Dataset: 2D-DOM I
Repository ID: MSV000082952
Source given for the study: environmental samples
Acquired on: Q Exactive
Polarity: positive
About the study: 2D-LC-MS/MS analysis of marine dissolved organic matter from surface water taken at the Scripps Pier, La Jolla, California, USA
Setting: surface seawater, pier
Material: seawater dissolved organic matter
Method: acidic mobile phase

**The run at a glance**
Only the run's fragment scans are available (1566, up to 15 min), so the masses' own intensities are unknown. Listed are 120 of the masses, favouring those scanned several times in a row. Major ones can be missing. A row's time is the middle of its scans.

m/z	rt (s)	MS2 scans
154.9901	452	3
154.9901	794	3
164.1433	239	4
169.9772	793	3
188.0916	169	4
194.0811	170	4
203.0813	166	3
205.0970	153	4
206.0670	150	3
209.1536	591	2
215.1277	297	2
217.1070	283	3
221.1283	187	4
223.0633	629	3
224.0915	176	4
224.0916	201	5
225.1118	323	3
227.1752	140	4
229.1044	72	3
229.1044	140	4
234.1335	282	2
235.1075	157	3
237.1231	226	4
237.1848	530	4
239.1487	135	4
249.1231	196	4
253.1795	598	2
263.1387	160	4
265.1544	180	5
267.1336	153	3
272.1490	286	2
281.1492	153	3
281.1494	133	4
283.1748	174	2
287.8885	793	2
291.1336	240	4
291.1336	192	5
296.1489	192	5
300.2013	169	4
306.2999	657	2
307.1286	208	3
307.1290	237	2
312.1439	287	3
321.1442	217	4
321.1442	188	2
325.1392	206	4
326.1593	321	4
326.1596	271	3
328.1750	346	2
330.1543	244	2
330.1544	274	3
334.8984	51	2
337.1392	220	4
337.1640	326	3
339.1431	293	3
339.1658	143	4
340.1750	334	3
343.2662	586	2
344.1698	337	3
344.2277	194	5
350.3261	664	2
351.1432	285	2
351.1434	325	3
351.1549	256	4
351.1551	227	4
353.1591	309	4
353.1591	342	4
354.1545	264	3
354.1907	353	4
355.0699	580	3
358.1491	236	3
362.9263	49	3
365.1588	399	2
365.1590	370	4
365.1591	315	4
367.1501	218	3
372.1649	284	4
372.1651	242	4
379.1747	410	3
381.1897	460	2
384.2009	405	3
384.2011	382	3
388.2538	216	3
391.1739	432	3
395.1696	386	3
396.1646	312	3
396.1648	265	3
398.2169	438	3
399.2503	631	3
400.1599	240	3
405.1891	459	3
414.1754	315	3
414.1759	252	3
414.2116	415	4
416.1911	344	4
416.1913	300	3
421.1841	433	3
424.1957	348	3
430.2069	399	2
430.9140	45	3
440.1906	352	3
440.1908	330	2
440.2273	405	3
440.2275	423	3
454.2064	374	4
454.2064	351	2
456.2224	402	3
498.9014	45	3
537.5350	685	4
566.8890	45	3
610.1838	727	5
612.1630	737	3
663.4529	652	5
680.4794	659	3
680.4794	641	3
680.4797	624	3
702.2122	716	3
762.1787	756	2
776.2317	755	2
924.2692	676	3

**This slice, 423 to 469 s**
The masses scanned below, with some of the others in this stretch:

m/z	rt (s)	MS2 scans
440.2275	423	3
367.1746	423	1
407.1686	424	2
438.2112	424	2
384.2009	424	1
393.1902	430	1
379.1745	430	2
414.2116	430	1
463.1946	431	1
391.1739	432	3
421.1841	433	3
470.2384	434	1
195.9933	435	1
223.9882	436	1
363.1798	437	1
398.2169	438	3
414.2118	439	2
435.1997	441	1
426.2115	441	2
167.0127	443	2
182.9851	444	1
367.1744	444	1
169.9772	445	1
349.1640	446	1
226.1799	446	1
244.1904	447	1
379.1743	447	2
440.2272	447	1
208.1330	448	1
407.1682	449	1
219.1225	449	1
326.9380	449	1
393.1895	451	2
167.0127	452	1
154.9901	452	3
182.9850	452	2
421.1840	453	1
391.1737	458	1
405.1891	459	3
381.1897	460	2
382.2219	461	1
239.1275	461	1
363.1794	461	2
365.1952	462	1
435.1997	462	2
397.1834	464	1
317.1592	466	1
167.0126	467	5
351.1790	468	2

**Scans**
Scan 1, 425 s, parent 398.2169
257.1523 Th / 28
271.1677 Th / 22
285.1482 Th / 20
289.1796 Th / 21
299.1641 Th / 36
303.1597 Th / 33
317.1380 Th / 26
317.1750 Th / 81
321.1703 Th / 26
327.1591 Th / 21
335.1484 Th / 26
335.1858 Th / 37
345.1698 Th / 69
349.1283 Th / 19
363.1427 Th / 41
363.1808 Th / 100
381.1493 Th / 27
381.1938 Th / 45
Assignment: Likely formula C20H28O7 ([M+NH4]+, ion C20H32NO7+). (p = 0.95).
Assigned peaks: 285.1482 = C18H21O3+; 289.1796 = C18H25O3+; 299.1641 = C19H23O3+; 303.1597 = C18H23O4+; 317.1380 = C18H21O5+; 317.1750 = C19H25O4+; 321.1703 = C18H25O5+; 327.1591 = C20H23O4+; 335.1484 = C18H23O6+; 335.1858 = C19H27O5+; 345.1698 = C20H25O5+; 363.1808 = C20H27O6+

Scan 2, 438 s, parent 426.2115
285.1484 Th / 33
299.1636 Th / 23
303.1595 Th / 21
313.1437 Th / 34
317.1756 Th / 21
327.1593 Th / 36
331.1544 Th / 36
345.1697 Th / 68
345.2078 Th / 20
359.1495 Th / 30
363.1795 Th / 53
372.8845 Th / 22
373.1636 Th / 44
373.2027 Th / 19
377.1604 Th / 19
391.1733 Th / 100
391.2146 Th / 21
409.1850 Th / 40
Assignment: Likely formula C21H28O8 ([M+NH4]+, ion C21H32NO8+). (p = 0.94).
Assigned peaks: 285.1484 = C18H21O3+; 299.1636 = C19H23O3+; 303.1595 = C18H23O4+; 313.1437 = C19H21O4+; 317.1756 = C19H25O4+; 327.1593 = C20H23O4+; 331.1544 = C19H23O5+; 345.1697 = C20H25O5+; 359.1495 = C20H23O6+; 363.1795 = C20H27O6+; 373.1636 = C21H25O6+; 377.1604 = C20H25O7+; 409.1850 = C21H29O8+

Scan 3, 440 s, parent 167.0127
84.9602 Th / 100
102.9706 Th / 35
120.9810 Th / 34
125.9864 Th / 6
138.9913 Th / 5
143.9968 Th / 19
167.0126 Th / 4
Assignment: Reads as inorganic or metal-containing ion. (p = 0.80)

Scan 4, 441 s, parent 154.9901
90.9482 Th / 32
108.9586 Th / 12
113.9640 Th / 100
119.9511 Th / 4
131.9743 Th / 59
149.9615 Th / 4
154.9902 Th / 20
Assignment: Reads as inorganic or metal-containing ion. (p = 0.80)

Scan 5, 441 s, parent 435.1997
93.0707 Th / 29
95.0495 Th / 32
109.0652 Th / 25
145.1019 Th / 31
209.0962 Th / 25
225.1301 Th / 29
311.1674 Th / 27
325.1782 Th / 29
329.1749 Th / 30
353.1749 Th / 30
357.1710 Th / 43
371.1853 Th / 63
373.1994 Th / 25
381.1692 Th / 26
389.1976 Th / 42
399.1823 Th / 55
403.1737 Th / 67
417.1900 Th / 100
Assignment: Precursor loses H2O to 417.1900, CH4O to 403.1737, 3 H2O to 381.1692, CH2O2 + H2O to 371.1853. Low-mass fragments fit 145.1019 C11H13+, 109.0652 C7H9O+, 95.0495 C6H7O+. Formula: undetermined. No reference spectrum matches.

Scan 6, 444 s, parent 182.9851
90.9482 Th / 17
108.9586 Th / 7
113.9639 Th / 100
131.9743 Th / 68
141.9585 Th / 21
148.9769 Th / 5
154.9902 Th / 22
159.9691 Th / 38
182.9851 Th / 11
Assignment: Reads as inorganic or metal-containing ion. (p = 0.80)

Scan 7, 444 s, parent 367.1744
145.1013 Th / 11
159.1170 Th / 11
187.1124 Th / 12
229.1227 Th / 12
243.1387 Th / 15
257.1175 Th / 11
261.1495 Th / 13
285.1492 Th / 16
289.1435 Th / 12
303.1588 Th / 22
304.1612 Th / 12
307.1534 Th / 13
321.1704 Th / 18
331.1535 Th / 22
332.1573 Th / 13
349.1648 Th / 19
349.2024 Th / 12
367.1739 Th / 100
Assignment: Likely formula C19H26O7 ([M+H]+, ion C19H27O7+). (p = 0.92).
Assigned peaks: 145.1013 = C11H13+; 159.1170 = C12H15+; 187.1124 = C13H15O+; 229.1227 = C15H17O2+; 243.1387 = C16H19O2+; 257.1175 = C16H17O3+; 261.1495 = C16H21O3+; 285.1492 = C18H21O3+; 289.1435 = C17H21O4+; 303.1588 = C18H23O4+; 307.1534 = C17H23O5+; 321.1704 = C18H25O5+; 331.1535 = C19H23O5+; 349.1648 = C19H25O6+; 367.1739 = precursor

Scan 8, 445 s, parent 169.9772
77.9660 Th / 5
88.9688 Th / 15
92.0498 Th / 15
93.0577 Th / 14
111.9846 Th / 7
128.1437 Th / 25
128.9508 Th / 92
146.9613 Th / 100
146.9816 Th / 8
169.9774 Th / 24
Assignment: Reads as inorganic or metal-containing ion. (p = 0.80)

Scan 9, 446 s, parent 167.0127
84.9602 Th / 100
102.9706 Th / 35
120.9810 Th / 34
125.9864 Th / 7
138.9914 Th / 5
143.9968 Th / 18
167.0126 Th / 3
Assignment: Reads as inorganic or metal-containing ion. (p = 0.80)

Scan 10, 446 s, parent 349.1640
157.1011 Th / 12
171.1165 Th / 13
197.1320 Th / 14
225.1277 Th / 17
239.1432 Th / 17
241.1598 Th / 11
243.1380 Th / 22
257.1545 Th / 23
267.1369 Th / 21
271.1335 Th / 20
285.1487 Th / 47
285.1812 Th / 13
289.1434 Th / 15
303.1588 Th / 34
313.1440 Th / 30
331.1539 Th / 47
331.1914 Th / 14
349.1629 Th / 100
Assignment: Ion formula C19H25O6+; adduct and structure open. (p = 1.00).
Assigned peaks: 157.1011 = C12H13+; 171.1165 = C13H15+; 197.1320 = C15H17+; 225.1277 = C16H17O+; 239.1432 = C17H19O+; 241.1598 = C17H21O+; 243.1380 = C16H19O2+; 257.1545 = C17H21O2+; 271.1335 = C17H19O3+; 285.1487 = C18H21O3+; 289.1434 = C17H21O4+; 303.1588 = C18H23O4+; 313.1440 = C19H21O4+; 331.1539 = C19H23O5+; 349.1629 = precursor

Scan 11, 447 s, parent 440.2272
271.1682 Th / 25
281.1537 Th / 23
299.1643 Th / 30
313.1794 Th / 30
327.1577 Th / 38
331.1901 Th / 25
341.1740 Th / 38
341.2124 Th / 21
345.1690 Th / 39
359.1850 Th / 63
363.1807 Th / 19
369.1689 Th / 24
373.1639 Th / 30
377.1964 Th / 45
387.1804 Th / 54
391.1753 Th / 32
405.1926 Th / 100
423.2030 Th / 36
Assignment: Likely formula C22H30O8 ([M+NH4]+, ion C22H34NO8+). (p = 0.95).
Assigned peaks: 281.1537 = C19H21O2+; 299.1643 = C19H23O3+; 313.1794 = C20H25O3+; 331.1901 = C20H27O4+; 341.1740 = C21H25O4+; 345.1690 = C20H25O5+; 359.1850 = C21H27O5+; 363.1807 = C20H27O6+; 369.1689 = C22H25O5+; 373.1639 = C21H25O6+; 377.1964 = C21H29O6+; 387.1804 = C22H27O6+; 391.1753 = C21H27O7+; 405.1926 = C22H29O7+; 423.2030 = C22H31O8+

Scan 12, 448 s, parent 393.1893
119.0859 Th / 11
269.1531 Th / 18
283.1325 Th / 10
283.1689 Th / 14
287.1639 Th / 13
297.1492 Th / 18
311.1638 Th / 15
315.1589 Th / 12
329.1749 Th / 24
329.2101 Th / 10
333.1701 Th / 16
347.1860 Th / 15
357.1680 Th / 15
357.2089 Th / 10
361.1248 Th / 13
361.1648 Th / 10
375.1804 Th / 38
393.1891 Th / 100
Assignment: Likely formula C21H28O7 ([M+H]+, ion C21H29O7+). (p = 0.85).
Assigned peaks: 119.0859 = C9H11+; 269.1531 = C18H21O2+; 283.1325 = C18H19O3+; 283.1689 = C19H23O2+; 287.1639 = C18H23O3+; 297.1492 = C19H21O3+; 311.1638 = C20H23O3+; 315.1589 = C19H23O4+; 329.1749 = C20H25O4+; 333.1701 = C19H25O5+; 347.1860 = C20H27O5+; 361.1648 = C20H25O6+; 375.1804 = C21H27O6+; 393.1891 = precursor

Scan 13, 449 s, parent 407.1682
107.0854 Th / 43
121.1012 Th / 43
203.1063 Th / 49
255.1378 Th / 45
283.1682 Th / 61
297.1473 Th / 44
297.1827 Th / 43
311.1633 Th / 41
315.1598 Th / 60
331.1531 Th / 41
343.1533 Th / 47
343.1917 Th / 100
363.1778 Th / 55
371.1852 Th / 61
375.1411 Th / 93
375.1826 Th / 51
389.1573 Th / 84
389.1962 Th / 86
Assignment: Precursor loses H2O to 389.1573, CH2O2 + H2O to 343.1533. Low-mass fragments fit 121.1012 C9H13+, 107.0854 C8H11+. Formula: undetermined. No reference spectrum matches.

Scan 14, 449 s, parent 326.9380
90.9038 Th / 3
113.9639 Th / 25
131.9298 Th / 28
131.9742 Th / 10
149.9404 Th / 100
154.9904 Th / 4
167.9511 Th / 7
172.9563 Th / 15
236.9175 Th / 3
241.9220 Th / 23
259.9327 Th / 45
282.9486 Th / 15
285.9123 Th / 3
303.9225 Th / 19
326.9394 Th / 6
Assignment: Reads as inorganic or metal-containing ion. (p = 0.80)

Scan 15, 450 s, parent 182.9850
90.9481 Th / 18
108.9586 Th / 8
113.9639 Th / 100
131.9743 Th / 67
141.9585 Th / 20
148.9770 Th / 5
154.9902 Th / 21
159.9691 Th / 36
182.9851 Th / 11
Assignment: Reads as inorganic or metal-containing ion. (p = 0.80)

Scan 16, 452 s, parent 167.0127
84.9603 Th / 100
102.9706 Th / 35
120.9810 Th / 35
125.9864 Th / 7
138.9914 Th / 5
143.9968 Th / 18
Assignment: Reads as inorganic or metal-containing ion. (p = 0.80)

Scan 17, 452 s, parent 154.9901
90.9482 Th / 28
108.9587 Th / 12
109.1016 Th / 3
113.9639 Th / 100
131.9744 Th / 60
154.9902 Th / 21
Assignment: Likely iron adduct ion: FeC4H7N2O+. (p = 0.92)

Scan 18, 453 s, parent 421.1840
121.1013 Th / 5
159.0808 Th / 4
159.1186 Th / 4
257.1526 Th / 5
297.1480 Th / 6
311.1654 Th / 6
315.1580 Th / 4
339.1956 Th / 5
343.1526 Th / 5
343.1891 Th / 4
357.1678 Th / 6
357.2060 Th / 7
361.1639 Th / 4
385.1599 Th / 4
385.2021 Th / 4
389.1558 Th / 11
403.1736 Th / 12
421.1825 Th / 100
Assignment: Precursor loses H2O to 403.1736, C2H4O2 to 361.1639, CH2O2 + H2O to 357.1678. Low-mass fragments fit 121.1013 C9H13+. Formula: undetermined. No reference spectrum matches.

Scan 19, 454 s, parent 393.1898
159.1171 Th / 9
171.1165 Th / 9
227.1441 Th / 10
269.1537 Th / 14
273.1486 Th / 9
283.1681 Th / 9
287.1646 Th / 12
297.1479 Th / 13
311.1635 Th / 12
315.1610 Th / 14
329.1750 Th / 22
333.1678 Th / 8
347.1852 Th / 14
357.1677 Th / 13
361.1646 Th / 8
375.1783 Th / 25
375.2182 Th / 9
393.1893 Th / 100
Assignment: Likely formula C21H28O7 ([M+H]+, ion C21H29O7+). (p = 0.86).
Assigned peaks: 159.1171 = C12H15+; 171.1165 = C13H15+; 227.1441 = C16H19O+; 269.1537 = C18H21O2+; 273.1486 = C17H21O3+; 287.1646 = C18H23O3+; 297.1479 = C19H21O3+; 311.1635 = C20H23O3+; 329.1750 = C20H25O4+; 347.1852 = C20H27O5+; 361.1646 = C20H25O6+; 393.1893 = precursor

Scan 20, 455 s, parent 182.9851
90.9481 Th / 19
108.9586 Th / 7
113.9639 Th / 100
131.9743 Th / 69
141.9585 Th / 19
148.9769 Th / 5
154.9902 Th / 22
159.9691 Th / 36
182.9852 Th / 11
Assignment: Reads as inorganic or metal-containing ion. (p = 0.80)

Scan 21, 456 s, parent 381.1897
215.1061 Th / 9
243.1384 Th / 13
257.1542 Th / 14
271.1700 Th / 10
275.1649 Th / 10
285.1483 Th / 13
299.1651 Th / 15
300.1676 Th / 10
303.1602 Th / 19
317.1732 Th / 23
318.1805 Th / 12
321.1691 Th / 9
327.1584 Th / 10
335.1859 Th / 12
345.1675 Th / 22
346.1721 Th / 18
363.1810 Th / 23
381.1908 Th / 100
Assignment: Tentative composition C20H29O7+. (p = 0.59).
Assigned peaks: 215.1061 = C14H15O2+; 243.1384 = C16H19O2+; 257.1542 = C17H21O2+; 271.1700 = C18H23O2+; 275.1649 = C17H23O3+; 285.1483 = C18H21O3+; 299.1651 = C19H23O3+; 303.1602 = C18H23O4+; 321.1691 = C18H25O5+; 327.1584 = C20H23O4+; 335.1859 = C19H27O5+; 363.1810 = C20H27O6+; 381.1908 = precursor

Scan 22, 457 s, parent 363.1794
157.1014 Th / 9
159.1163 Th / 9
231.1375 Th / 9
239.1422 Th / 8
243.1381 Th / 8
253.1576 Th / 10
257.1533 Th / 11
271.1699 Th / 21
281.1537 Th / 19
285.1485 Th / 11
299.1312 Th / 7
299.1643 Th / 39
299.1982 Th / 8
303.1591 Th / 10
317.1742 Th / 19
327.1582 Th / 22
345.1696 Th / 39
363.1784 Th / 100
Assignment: Ion formula C20H27O6+; adduct and structure open. (p = 1.00).
Assigned peaks: 157.1014 = C12H13+; 159.1163 = C12H15+; 231.1375 = C15H19O2+; 243.1381 = C16H19O2+; 257.1533 = C17H21O2+; 271.1699 = C18H23O2+; 281.1537 = C19H21O2+; 285.1485 = C18H21O3+; 299.1643 = C19H23O3+; 303.1591 = C18H23O4+; 317.1742 = C19H25O4+; 327.1582 = C20H23O4+; 345.1696 = C20H25O5+; 363.1784 = precursor

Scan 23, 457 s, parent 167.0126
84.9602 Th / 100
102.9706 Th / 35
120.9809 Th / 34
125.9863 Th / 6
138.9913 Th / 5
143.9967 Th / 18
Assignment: Reads as inorganic or metal-containing ion. (p = 0.80)

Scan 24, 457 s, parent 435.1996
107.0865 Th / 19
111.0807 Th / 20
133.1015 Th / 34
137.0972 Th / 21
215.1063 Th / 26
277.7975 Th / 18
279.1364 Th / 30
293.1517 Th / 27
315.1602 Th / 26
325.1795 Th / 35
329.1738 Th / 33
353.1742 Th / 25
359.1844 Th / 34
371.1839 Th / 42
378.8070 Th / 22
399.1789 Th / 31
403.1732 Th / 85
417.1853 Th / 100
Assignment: Precursor loses CH4O to 403.1732, 2 H2O to 399.1789, CH2O2 + H2O to 371.1839. Low-mass fragments fit 133.1015 C10H13+, 111.0807 C7H11O+. Formula: undetermined. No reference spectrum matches.

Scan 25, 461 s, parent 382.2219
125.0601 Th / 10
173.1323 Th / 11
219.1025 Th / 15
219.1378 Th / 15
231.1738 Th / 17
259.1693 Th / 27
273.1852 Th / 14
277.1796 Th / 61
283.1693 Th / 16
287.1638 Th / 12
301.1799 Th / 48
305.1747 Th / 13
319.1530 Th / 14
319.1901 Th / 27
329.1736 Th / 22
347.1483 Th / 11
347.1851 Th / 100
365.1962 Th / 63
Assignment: Likely formula C20H28O6 ([M+NH4]+, ion C20H32NO6+). (p = 0.90).
Assigned peaks: 125.0601 = C7H9O2+; 173.1323 = C13H17+; 219.1025 = C13H15O3+; 219.1378 = C14H19O2+; 231.1738 = C16H23O+; 259.1693 = C17H23O2+; 273.1852 = C18H25O2+; 277.1796 = C17H25O3+; 283.1693 = C19H23O2+; 287.1638 = C18H23O3+; 301.1799 = C19H25O3+; 305.1747 = C18H25O4+; 319.1901 = C19H27O4+; 347.1851 = C20H27O5+; 365.1962 = C20H29O6+

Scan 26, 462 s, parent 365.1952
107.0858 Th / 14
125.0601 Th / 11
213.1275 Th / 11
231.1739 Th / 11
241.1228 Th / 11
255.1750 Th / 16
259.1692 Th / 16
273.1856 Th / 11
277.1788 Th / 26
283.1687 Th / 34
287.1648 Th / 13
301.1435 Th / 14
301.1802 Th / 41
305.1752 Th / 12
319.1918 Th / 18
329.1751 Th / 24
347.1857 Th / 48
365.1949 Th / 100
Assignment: Comes out with scan 25, and together they fit one molecule, C20H28O6, as [M+NH4]+ there and [M+H]+ here. So this ion is probably C20H29O6+.
Assigned peaks: 107.0858 = C8H11+; 125.0601 = C7H9O2+; 213.1275 = C15H17O+; 231.1739 = C16H23O+; 255.1750 = C18H23O+; 259.1692 = C17H23O2+; 273.1856 = C18H25O2+; 283.1687 = C19H23O2+; 287.1648 = C18H23O3+; 301.1435 = C18H21O4+; 301.1802 = C19H25O3+; 305.1752 = C18H25O4+; 319.1918 = C19H27O4+; 329.1751 = C20H25O4+; 347.1857 = C20H27O5+; 365.1949 = precursor

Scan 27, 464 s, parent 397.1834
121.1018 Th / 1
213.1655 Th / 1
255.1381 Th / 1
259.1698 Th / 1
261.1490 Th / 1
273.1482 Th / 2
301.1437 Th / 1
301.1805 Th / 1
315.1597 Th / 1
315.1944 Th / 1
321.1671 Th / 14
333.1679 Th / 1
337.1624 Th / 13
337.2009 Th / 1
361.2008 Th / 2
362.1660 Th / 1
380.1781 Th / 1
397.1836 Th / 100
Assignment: Precursor loses C2H4O2 to 337.1624. Low-mass fragments fit 121.1018 C9H13+. Formula candidates: C18H30NaO8+, score 0.18. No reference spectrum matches.

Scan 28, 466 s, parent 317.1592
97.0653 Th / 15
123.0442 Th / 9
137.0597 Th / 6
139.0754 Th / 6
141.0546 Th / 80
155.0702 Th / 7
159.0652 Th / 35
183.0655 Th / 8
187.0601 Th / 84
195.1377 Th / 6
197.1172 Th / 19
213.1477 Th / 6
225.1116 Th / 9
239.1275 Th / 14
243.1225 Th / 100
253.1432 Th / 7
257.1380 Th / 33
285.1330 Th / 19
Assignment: Likely formula C15H24O7 ([M+H]+, ion C15H25O7+). (p = 0.90).
Assigned peaks: 97.0653 = C6H9O+; 123.0442 = C7H7O2+; 137.0597 = C8H9O2+; 139.0754 = C8H11O2+; 141.0546 = C7H9O3+; 155.0702 = C8H11O3+; 159.0652 = C7H11O4+; 183.0655 = C9H11O4+; 187.0601 = C8H11O5+; 195.1377 = C12H19O2+; 197.1172 = C11H17O3+; 225.1116 = C12H17O4+; 239.1275 = C13H19O4+; 243.1225 = C12H19O5+; 253.1432 = C14H21O4+; 257.1380 = C13H21O5+; 285.1330 = C14H21O6+

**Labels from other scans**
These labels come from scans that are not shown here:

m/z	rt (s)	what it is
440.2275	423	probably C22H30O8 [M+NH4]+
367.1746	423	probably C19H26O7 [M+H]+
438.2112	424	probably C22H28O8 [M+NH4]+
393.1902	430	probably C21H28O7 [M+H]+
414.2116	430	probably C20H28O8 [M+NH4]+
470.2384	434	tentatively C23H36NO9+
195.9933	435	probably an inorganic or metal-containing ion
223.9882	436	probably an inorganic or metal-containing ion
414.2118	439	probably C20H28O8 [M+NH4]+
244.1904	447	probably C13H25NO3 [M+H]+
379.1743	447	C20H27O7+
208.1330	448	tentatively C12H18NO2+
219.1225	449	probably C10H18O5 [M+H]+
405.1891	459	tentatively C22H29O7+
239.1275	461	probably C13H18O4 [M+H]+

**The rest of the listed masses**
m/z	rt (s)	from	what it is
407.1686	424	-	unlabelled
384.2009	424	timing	probably [M+NH4]+ of the molecule that gives 367.1746 (C19H26O7)
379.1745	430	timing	probably [M+H-H2O]+ of the molecule that gives 414.2116 (C20H28O8)
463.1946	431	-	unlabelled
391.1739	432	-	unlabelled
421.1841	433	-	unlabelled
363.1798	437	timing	probably [M+H-H2O]+ of the molecule that gives 398.2169 (C20H28O7)
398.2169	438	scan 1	probably C20H28O7 [M+NH4]+
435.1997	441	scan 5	unlabelled
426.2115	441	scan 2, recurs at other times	probably C21H28O8 [M+NH4]+ (perhaps background, or a peak's tail)
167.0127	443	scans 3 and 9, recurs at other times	probably an inorganic or metal-containing ion (perhaps background, or a peak's tail)
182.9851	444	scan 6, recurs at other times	probably an inorganic or metal-containing ion (perhaps background, or a peak's tail)
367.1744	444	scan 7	probably C19H26O7 [M+H]+
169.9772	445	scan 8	probably an inorganic or metal-containing ion
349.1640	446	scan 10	C19H25O6+
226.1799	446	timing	probably [M+H-H2O]+ of the molecule that gives 244.1904 (C13H25NO3)
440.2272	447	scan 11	probably C22H30O8 [M+NH4]+
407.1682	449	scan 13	unlabelled
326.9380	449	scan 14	probably an inorganic or metal-containing ion
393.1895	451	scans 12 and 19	probably C21H28O7 [M+H]+
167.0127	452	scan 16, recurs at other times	probably an inorganic or metal-containing ion (perhaps background, or a peak's tail)
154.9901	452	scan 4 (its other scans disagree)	probably an inorganic or metal-containing ion
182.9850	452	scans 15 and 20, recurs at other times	probably an inorganic or metal-containing ion (perhaps background, or a peak's tail)
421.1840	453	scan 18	unlabelled
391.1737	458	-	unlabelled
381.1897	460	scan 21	tentatively C20H29O7+
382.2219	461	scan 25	probably C20H28O6 [M+NH4]+
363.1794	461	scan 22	C20H27O6+
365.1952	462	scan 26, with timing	probably [M+H]+ of the molecule that gives 382.2219 (C20H28O6)
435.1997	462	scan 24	unlabelled
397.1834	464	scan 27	unlabelled
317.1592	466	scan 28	probably C15H24O7 [M+H]+
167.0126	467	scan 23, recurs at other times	probably an inorganic or metal-containing ion (perhaps background, or a peak's tail)
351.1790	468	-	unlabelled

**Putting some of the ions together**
- At 423 s, 2 masses probably come from one molecule, C19H26O7: 367.1746 [M+H]+ and 384.2009 [M+NH4]+.
- At 430 s, 2 masses probably come from one molecule, C20H28O8: 414.2116 [M+NH4]+ and 379.1745 [M+H-H2O]+.
- At 438 s, 2 masses probably come from one molecule, C20H28O7: 398.2169 [M+NH4]+ and 363.1798 [M+H-H2O]+.
- At 447 s, 2 masses probably come from one molecule, C13H25NO3: 244.1904 [M+H]+ and 226.1799 [M+H-H2O]+.
- At 461 s, 2 masses probably come from one molecule, C20H28O6: 382.2219 [M+NH4]+ and 365.1952 [M+H]+.